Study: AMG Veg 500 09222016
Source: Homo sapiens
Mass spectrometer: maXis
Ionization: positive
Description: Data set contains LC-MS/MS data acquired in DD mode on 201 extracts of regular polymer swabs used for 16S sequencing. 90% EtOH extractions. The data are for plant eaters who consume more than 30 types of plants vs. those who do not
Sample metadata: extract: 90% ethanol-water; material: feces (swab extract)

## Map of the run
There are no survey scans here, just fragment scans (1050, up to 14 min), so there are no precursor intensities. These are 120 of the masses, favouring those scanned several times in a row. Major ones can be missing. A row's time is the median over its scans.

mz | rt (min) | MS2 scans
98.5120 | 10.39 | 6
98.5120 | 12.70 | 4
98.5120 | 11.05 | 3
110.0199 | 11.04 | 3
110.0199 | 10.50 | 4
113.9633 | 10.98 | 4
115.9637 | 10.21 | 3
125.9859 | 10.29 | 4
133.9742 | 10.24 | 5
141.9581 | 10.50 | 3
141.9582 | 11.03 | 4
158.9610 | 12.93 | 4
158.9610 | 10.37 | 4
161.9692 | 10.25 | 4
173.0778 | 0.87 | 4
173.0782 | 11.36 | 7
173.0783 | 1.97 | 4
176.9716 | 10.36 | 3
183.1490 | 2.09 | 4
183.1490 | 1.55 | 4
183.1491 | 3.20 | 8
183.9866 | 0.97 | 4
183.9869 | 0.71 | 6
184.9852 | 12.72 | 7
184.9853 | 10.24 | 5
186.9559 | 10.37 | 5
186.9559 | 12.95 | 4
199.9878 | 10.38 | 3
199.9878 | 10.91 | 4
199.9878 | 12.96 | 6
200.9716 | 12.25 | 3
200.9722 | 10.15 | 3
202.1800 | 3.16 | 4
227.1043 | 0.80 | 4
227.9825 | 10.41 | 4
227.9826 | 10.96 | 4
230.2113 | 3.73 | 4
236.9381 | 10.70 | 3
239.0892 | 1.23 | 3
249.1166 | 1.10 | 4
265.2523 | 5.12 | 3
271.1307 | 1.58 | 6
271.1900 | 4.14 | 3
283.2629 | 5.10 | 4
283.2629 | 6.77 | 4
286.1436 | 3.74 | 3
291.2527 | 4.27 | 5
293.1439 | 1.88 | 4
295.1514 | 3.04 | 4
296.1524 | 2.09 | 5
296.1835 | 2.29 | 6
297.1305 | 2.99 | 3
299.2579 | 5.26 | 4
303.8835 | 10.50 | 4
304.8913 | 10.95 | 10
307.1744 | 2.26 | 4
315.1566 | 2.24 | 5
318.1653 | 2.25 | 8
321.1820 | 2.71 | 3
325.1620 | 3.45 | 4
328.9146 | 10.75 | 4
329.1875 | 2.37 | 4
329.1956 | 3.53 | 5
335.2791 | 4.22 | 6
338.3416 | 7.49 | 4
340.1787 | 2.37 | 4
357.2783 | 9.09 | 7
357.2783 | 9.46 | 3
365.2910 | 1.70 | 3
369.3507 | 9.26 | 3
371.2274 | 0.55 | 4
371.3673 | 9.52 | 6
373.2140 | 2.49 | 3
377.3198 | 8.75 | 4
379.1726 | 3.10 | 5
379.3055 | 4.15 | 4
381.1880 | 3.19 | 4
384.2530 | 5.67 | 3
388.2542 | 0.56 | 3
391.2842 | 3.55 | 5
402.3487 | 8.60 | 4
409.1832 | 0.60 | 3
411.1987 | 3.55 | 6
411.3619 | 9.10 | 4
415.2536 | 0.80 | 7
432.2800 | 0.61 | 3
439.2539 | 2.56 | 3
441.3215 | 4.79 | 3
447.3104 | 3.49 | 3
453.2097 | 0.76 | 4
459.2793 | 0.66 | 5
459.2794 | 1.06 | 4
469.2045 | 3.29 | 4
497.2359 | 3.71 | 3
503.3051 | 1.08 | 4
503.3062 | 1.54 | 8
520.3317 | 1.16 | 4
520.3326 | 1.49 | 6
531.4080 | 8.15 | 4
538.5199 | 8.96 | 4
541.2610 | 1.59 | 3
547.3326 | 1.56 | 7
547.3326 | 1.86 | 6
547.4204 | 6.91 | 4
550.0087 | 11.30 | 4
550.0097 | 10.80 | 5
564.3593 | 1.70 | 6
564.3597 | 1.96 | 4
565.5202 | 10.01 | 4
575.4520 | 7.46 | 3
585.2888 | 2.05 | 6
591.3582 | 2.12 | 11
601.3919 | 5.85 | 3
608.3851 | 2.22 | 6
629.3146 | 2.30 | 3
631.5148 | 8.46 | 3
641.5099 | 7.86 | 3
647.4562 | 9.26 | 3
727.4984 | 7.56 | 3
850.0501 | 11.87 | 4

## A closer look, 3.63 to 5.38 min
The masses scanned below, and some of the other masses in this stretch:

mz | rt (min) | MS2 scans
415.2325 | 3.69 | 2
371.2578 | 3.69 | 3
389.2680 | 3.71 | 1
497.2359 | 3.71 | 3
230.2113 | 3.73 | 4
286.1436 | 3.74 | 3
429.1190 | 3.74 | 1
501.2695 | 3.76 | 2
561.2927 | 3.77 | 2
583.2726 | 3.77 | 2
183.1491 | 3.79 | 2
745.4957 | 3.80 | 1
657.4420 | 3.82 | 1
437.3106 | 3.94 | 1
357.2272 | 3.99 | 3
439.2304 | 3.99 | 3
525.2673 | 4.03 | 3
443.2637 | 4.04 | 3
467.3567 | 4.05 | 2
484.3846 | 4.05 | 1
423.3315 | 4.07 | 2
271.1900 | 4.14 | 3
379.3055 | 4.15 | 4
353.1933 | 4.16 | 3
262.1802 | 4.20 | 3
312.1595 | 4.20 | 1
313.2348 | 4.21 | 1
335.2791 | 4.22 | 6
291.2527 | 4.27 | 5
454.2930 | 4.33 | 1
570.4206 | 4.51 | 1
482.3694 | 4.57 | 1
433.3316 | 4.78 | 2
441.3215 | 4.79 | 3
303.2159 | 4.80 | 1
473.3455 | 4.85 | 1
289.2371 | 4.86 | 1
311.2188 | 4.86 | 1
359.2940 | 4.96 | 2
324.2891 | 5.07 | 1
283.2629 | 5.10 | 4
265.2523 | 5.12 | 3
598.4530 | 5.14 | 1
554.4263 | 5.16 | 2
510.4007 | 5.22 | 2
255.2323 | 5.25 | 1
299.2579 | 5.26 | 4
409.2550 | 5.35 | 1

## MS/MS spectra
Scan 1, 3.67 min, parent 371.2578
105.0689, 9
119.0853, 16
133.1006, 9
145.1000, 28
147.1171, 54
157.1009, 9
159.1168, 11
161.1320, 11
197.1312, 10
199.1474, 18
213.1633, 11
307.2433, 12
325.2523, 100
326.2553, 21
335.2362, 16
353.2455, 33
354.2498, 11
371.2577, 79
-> Peaks explained: 325.2523 C23H33O+, 147.1171 C11H15+. The ion is C24H35O3+. (p = 1.00)

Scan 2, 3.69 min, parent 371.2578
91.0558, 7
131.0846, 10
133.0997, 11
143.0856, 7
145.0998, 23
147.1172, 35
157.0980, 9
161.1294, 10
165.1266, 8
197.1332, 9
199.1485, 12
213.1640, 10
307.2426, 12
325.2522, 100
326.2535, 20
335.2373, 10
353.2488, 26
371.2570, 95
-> The ion is C24H35O3+. (p = 1.00). Class: Steroids and steroid derivatives.
Chance of each structure: 3,12-Diketocholanic acid, CC(CCC(=O)O)C1CCC2C3CCC4CC(=O)CCC4(C)C3CC(=O)C12C as [M+H-H2O]+: 0.38; 3-alpha-7-beta-12-keto, CC(CCC(=O)O)C1CCC2C3C(O)CC4CC(O)CCC4(C)C3CC(=O)C12C as [M+H-2H2O]+: 0.03; none of these: 0.59

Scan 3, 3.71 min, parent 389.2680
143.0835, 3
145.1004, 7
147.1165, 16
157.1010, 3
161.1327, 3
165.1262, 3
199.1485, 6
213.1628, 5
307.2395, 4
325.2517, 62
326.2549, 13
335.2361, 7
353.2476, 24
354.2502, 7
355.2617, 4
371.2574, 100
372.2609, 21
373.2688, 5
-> Neutral losses: H2O to 371.2574, CH2O2 + H2O to 325.2517. [M+H]+ of C24H36O4; a weak lead is 3,12-Diketocholanic acid, CC(CCC(=O)O)C1CCC2C3CCC4CC(=O)CCC4(C)C3CC(=O)C12C or something close to it. (p = 0.51).
Chance of each structure for C24H36O4 [M+H]+: 3,12-Diketocholanic acid, CC(CCC(=O)O)C1CCC2C3CCC4CC(=O)CCC4(C)C3CC(=O)C12C: 0.32; 7,12-Dioxo-5beta-cholan-24-oic acid, CC(CCC(=O)O)C1CCC2C3C(=O)CC4CCCCC4(C)C3CC(=O)C12C: 0.05; none of these: 0.63

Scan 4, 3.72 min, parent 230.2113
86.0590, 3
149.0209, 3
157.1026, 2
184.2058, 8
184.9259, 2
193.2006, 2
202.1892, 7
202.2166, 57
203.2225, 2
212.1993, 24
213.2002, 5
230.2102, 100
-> Ion C13H28NO2+, likely [M+H]+ of C13H27NO2; structure open. (p = 0.96)

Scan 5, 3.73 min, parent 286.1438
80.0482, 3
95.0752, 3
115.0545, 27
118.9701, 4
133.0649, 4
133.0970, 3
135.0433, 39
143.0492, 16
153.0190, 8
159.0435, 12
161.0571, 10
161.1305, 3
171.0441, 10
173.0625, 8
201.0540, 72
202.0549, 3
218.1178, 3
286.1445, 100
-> C17H19NO3, [M+H]+: Piperine or an isomer (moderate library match). C(C=Cc1ccc2c(c1)OCO2)=CC(=O)N1CCCCC1

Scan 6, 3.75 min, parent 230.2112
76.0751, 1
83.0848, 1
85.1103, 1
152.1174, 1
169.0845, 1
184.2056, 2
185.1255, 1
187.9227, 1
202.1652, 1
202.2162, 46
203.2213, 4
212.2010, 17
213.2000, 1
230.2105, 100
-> Ion C13H28NO2+, likely [M+H]+ of C13H27NO2; structure open. (p = 0.97)

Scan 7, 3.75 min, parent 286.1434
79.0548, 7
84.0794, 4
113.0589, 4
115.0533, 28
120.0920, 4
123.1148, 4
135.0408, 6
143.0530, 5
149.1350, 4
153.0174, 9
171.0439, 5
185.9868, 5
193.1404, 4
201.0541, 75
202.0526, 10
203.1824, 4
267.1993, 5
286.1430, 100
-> The ion is C17H20NO3+. (p = 1.00)

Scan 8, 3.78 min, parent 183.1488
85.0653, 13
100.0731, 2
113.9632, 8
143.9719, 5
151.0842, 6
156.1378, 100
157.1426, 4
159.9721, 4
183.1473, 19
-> Assigned ions: 156.1378 C9H18NO+, 85.0653 C5H9O+. Ion C10H19N2O+, likely [M+H]+ of C10H18N2O; structure open. (p = 0.97)

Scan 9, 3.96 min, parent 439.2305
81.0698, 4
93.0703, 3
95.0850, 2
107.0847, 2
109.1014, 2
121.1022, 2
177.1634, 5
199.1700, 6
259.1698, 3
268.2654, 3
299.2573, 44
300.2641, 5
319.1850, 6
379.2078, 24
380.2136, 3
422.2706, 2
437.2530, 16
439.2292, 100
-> Ion C21H36NaO8+, likely [M+Na]+ of C21H36O8; structure open. (p = 0.98)

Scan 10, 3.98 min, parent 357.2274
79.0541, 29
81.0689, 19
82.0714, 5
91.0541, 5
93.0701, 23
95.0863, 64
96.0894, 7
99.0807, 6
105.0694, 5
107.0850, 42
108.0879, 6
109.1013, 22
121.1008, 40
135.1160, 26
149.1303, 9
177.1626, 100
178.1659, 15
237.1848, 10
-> Ion C19H33O6+, likely [M+H]+ of C19H32O6; structure open. (p = 0.96)

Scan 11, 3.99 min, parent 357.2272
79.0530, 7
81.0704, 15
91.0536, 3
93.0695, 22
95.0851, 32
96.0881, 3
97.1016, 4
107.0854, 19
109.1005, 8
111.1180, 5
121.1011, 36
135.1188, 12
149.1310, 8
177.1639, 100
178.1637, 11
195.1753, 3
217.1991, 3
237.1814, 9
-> Assigned ions: 177.1639 C13H21+, 121.1011 C9H13+. Ion C19H33O6+, likely [M+H]+ of C19H32O6; structure open. (p = 0.96)

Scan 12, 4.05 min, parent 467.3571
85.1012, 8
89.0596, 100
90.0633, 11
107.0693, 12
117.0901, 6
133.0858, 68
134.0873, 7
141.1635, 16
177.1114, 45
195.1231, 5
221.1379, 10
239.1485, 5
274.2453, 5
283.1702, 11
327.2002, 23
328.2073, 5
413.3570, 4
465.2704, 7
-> Ion C24H51O8+, likely [M+H]+ of C24H50O8; structure open. (p = 0.94). Class: Organooxygen compounds.
Chance of each structure for C24H50O8 [M+H]+: CCCCCCCCCCOCCOCCOCCOCCOCCOCCOCCO: 0.47; none of these: 0.53

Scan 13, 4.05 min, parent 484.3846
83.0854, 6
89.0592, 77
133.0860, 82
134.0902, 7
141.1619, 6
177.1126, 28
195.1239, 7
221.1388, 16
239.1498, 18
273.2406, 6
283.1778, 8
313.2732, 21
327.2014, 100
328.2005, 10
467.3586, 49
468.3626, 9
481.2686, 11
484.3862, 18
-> Appears at about the same time as scan 12, and together they fit one molecule, C24H50O8, as [M+H]+ there and [M+NH4]+ here. Neutral losses: NH3 to 467.3586. [M+NH4]+ of C24H50O8; a weak lead is CCCCCCCCCCOCCOCCOCCOCCOCCOCCOCCO or something close to it. (p = 0.54)

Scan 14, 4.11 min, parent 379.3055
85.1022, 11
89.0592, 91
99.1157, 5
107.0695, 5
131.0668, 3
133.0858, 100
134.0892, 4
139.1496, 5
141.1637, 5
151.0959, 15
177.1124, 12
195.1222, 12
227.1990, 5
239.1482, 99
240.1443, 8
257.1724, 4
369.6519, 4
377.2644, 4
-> Ion C20H43O6+, likely [M+H]+ of C20H42O6; structure open. (p = 0.96).
Chance of each structure for C20H42O6 [M+H]+: 2-[2-[2-[2-(2-decoxyethoxy)ethoxy]ethoxy]ethoxy]ethanol, CCCCCCCCCCOCCOCCOCCOCCOCCO: 0.43; CCCCCCCCC(C)OCCOCCOCCOCCOCCO: 0.17; CCCCCCC(C)CCOCCOCCOCCOCCOCCO: 0.04; none of these: 0.36

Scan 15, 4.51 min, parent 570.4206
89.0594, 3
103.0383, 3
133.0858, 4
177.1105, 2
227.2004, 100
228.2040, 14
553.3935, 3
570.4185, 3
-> Assigned ions: 227.2004 C14H27O2+, 133.0858 C6H13O3+. [M+NH4]+ of C28H56O10; probably CCCCCCCCCCCC(=O)OCCOCCOCCOCCOCCOCCOCCOCCO or a near isomer. (p = 0.76)

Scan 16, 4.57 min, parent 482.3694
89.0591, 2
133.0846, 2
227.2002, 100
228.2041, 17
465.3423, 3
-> [M+NH4]+ of C24H48O8; probably CCCCCCCCCCCC(=O)OCCOCCOCCOCCOCCOCCO or a near isomer. (p = 0.77)

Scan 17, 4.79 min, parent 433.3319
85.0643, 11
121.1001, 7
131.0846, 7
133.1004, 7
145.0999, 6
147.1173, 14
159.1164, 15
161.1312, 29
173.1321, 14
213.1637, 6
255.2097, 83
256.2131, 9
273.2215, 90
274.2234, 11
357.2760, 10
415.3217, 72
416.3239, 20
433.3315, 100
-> Ion C27H45O4+, likely [M+H]+ of C27H44O4; structure open. (p = 0.95)

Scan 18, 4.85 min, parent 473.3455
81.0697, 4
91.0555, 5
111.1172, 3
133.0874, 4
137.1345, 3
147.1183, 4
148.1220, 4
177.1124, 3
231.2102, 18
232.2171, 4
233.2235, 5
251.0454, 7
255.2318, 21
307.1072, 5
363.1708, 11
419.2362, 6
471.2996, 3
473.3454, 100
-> Tentative composition C24H50NaO7+. This ion alone may not settle the call. (p = 0.65)

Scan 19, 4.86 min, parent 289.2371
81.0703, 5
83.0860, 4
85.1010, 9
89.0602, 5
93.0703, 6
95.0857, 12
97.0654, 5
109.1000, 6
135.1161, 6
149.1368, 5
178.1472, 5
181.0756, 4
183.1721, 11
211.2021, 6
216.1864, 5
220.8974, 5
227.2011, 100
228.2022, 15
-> Tentative composition C16H33O4+. This ion alone may not settle the call.

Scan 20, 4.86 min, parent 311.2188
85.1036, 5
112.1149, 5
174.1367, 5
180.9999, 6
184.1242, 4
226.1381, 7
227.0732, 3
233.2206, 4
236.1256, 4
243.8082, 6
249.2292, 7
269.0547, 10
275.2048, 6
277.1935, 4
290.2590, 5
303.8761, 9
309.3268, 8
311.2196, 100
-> The ion is C16H32NaO4+. This ion alone may not settle the call.

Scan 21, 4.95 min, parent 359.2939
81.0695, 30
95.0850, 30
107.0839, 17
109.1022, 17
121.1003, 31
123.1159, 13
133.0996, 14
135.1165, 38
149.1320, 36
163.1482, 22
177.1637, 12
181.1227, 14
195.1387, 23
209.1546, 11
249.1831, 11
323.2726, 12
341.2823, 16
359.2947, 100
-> Neutral losses: H2O to 341.2823, 2 H2O to 323.2726. Peaks explained: 149.1320 C11H17+, 135.1165 C10H15+, 121.1003 C9H13+. [M+H-H2O]+ of C24H40O3; best candidate, uncertain: Lithocholic acid, CC(CCC(=O)O)C1CCC2C3CCC4CC(O)CCC4(C)C3CCC12C. (p = 0.58). Class: Steroids and steroid derivatives.
Chance of each structure for C24H40O3 [M+H-H2O]+: Lithocholic acid, CC(CCC(=O)O)C1CCC2C3CCC4CC(O)CCC4(C)C3CCC12C: 0.58; CC(CCC(=O)O)C1CCC2C3CCC4CCCC(O)C4(C)C3CCC12C: 0.04; 7alpha-Hydroxy-5beta-cholan-24-oic Acid, CC(CCC(=O)O)C1CCC2C3C(O)CC4CCCCC4(C)C3CCC12C: 0.03; none of these: 0.35

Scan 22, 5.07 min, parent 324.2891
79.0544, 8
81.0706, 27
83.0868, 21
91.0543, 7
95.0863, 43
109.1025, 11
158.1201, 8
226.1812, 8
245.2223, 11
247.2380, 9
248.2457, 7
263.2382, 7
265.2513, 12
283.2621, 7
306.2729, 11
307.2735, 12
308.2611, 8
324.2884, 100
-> The ion is C20H38NO2+.

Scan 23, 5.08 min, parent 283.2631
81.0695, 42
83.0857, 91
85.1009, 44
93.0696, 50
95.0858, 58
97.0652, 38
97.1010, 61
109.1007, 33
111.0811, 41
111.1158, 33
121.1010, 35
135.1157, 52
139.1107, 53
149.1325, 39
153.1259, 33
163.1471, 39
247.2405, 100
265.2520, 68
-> The ion is C18H35O2+. (p = 1.00)

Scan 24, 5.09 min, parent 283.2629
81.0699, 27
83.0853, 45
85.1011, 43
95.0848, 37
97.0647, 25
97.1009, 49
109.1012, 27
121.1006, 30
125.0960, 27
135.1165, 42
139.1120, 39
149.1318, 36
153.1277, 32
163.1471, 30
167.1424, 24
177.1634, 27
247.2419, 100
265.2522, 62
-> The ion is C18H35O2+. (p = 1.00)

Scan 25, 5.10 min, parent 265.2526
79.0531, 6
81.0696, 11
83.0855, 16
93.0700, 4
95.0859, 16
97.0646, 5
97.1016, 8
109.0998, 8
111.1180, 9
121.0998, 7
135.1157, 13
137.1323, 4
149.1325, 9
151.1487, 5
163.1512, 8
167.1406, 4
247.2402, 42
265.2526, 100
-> Assigned product ions: 95.0859 C7H11+, 83.0855 C6H11+. The ion is C18H33O+. (p = 1.00)

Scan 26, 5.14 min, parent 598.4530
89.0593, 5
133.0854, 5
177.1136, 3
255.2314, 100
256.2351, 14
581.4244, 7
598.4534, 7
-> [M+NH4]+ of C30H60O10; probably CCCCCCCCCCCCCC(=O)OCCOCCOCCOCCOCCOCCOCCOCCO or a near isomer. (p = 0.74) Class: Fatty Acyls.

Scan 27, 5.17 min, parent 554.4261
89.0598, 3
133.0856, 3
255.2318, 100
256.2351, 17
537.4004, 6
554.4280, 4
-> Fragments: 537.4004 C28H57O9+, 255.2318 C16H31O2+. [M+NH4]+ of C28H56O9; probably CCCCCCCCCCCCCC(=O)OCCOCCOCCOCCOCCOCCOCCO or a near isomer. (p = 0.74)

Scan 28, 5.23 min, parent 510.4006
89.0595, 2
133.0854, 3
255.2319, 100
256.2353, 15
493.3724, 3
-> [M+NH4]+ of C26H52O8; a weak lead is CCCCCCCCCCCCCC(=O)OCCOCCOCCOCCOCCOCCO or something close to it. (p = 0.60) Class: Fatty Acyls.

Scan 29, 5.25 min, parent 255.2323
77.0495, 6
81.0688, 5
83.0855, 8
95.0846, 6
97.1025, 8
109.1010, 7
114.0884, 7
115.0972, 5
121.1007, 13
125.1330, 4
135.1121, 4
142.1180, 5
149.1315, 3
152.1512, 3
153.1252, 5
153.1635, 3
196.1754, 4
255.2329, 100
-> Fragments with one fitting formula: 153.1635 C11H21+, 109.1010 C8H13+, 95.0846 C7H11+, 83.0855 C6H11+.

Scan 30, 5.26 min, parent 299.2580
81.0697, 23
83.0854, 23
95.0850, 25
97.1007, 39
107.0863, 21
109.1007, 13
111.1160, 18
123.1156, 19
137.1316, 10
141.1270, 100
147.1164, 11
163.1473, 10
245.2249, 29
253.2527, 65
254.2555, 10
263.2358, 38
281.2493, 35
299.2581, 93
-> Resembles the [M+H]+ spectrum of FA 18:2 (m/z 281.2475); the precursor differs by +H2O. Ion formula C18H35O3+. The scaffold is a hypothesis.

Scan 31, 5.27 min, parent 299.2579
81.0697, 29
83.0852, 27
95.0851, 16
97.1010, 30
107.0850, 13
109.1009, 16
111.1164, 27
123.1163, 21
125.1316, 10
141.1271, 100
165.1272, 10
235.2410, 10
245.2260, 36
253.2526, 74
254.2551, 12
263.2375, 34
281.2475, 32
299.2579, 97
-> Fragment formulas: 253.2526 C17H33O+, 141.1271 C9H17O+. The ion is C18H35O3+. (p = 1.00)

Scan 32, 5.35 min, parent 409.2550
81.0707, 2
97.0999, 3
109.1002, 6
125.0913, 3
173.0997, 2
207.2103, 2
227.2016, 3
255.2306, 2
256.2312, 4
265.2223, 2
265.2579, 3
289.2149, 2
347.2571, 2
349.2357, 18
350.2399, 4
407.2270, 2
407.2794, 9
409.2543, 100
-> Tentative composition C21H38NaO6+. A better scan would help confirm this.

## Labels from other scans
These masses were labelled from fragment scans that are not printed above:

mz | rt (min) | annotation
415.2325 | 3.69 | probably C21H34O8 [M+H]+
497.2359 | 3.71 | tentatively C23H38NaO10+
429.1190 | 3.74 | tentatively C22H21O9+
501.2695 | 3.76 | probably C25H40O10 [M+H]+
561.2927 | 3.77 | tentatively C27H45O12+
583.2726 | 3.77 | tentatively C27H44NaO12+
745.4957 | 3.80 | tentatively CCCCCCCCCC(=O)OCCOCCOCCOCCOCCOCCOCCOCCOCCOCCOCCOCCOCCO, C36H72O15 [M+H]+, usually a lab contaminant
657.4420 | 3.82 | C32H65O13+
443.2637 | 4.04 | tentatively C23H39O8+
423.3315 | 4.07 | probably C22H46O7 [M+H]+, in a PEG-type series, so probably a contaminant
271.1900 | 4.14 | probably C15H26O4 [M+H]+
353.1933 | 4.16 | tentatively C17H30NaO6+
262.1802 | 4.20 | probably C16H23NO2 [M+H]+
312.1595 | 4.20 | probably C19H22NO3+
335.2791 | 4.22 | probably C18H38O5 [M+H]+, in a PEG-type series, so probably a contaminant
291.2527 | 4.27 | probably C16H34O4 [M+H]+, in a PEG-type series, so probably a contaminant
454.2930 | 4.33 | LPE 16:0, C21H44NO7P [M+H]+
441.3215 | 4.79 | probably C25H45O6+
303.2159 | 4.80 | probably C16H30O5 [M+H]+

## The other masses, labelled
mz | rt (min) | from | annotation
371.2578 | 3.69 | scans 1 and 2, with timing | probably [M+H-H2O]+ of the molecule that gives 389.2680 (tentatively 3,12-Diketocholanic acid or an isomer)
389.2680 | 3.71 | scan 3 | tentatively 3,12-Diketocholanic acid or an isomer, C24H36O4 [M+H]+
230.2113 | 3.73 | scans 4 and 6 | probably C13H27NO2 [M+H]+
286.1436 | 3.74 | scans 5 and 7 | tentatively Piperine or an isomer, C17H19NO3 [M+H]+
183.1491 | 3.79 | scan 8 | probably C10H18N2O [M+H]+
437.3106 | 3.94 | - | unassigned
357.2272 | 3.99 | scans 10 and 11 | probably C19H32O6 [M+H]+
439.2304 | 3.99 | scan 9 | probably C21H36O8 [M+Na]+
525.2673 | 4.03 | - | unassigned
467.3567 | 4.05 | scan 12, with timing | probably [M+H]+ of the molecule that gives 484.3846 (tentatively CCCCCCCCCCOCCOCCOCCOCCOCCOCCOCCO or an isomer), usually a lab contaminant
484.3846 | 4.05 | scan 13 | tentatively CCCCCCCCCCOCCOCCOCCOCCOCCOCCOCCO or an isomer, C24H50O8 [M+NH4]+, usually a lab contaminant
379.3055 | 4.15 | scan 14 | probably C20H42O6 [M+H]+, in a PEG-type series, so probably a contaminant
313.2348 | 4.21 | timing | probably [M+Na]+ of the molecule that gives 291.2527 (C16H34O4), in a PEG-type series, so probably a contaminant
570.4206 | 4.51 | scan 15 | likely CCCCCCCCCCCC(=O)OCCOCCOCCOCCOCCOCCOCCOCCO or an isomer, C28H56O10 [M+NH4]+, usually a lab contaminant
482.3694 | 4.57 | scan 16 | likely CCCCCCCCCCCC(=O)OCCOCCOCCOCCOCCOCCO or an isomer, C24H48O8 [M+NH4]+, usually a lab contaminant
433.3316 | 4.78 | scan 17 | probably C27H44O4 [M+H]+
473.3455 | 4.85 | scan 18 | tentatively C24H50NaO7+
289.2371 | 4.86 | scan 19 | tentatively C16H33O4+
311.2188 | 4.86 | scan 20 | probably C16H32NaO4+
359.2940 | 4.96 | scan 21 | tentatively Lithocholic acid, C24H40O3 [M+H-H2O]+
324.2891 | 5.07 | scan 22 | probably C20H38NO2+
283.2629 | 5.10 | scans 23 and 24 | C18H35O2+
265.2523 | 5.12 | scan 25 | C18H33O+
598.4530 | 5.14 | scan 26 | likely CCCCCCCCCCCCCC(=O)OCCOCCOCCOCCOCCOCCOCCOCCO or an isomer, C30H60O10 [M+NH4]+, usually a lab contaminant
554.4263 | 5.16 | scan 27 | likely CCCCCCCCCCCCCC(=O)OCCOCCOCCOCCOCCOCCOCCO or an isomer, C28H56O9 [M+NH4]+, usually a lab contaminant
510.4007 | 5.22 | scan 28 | tentatively CCCCCCCCCCCCCC(=O)OCCOCCOCCOCCOCCOCCO or an isomer, C26H52O8 [M+NH4]+, usually a lab contaminant
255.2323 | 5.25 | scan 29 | unassigned
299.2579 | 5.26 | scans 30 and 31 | C18H35O3+
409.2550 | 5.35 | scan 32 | tentatively C21H38NaO6+

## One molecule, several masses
- At 3.71 min, 2 masses probably come from one molecule, tentatively 3,12-Diketocholanic acid or an isomer (C24H36O4): 389.2680 [M+H]+ and 371.2578 [M+H-H2O]+.
- At 4.05 min, 2 masses probably come from one molecule, tentatively CCCCCCCCCCOCCOCCOCCOCCOCCOCCOCCO or an isomer (C24H50O8), usually a lab contaminant: 484.3846 [M+NH4]+ and 467.3567 [M+H]+.
- At 4.27 min, 2 masses probably come from one molecule, C16H34O4, in a PEG-type series, so probably a contaminant: 291.2527 [M+H]+ and 313.2348 [M+Na]+.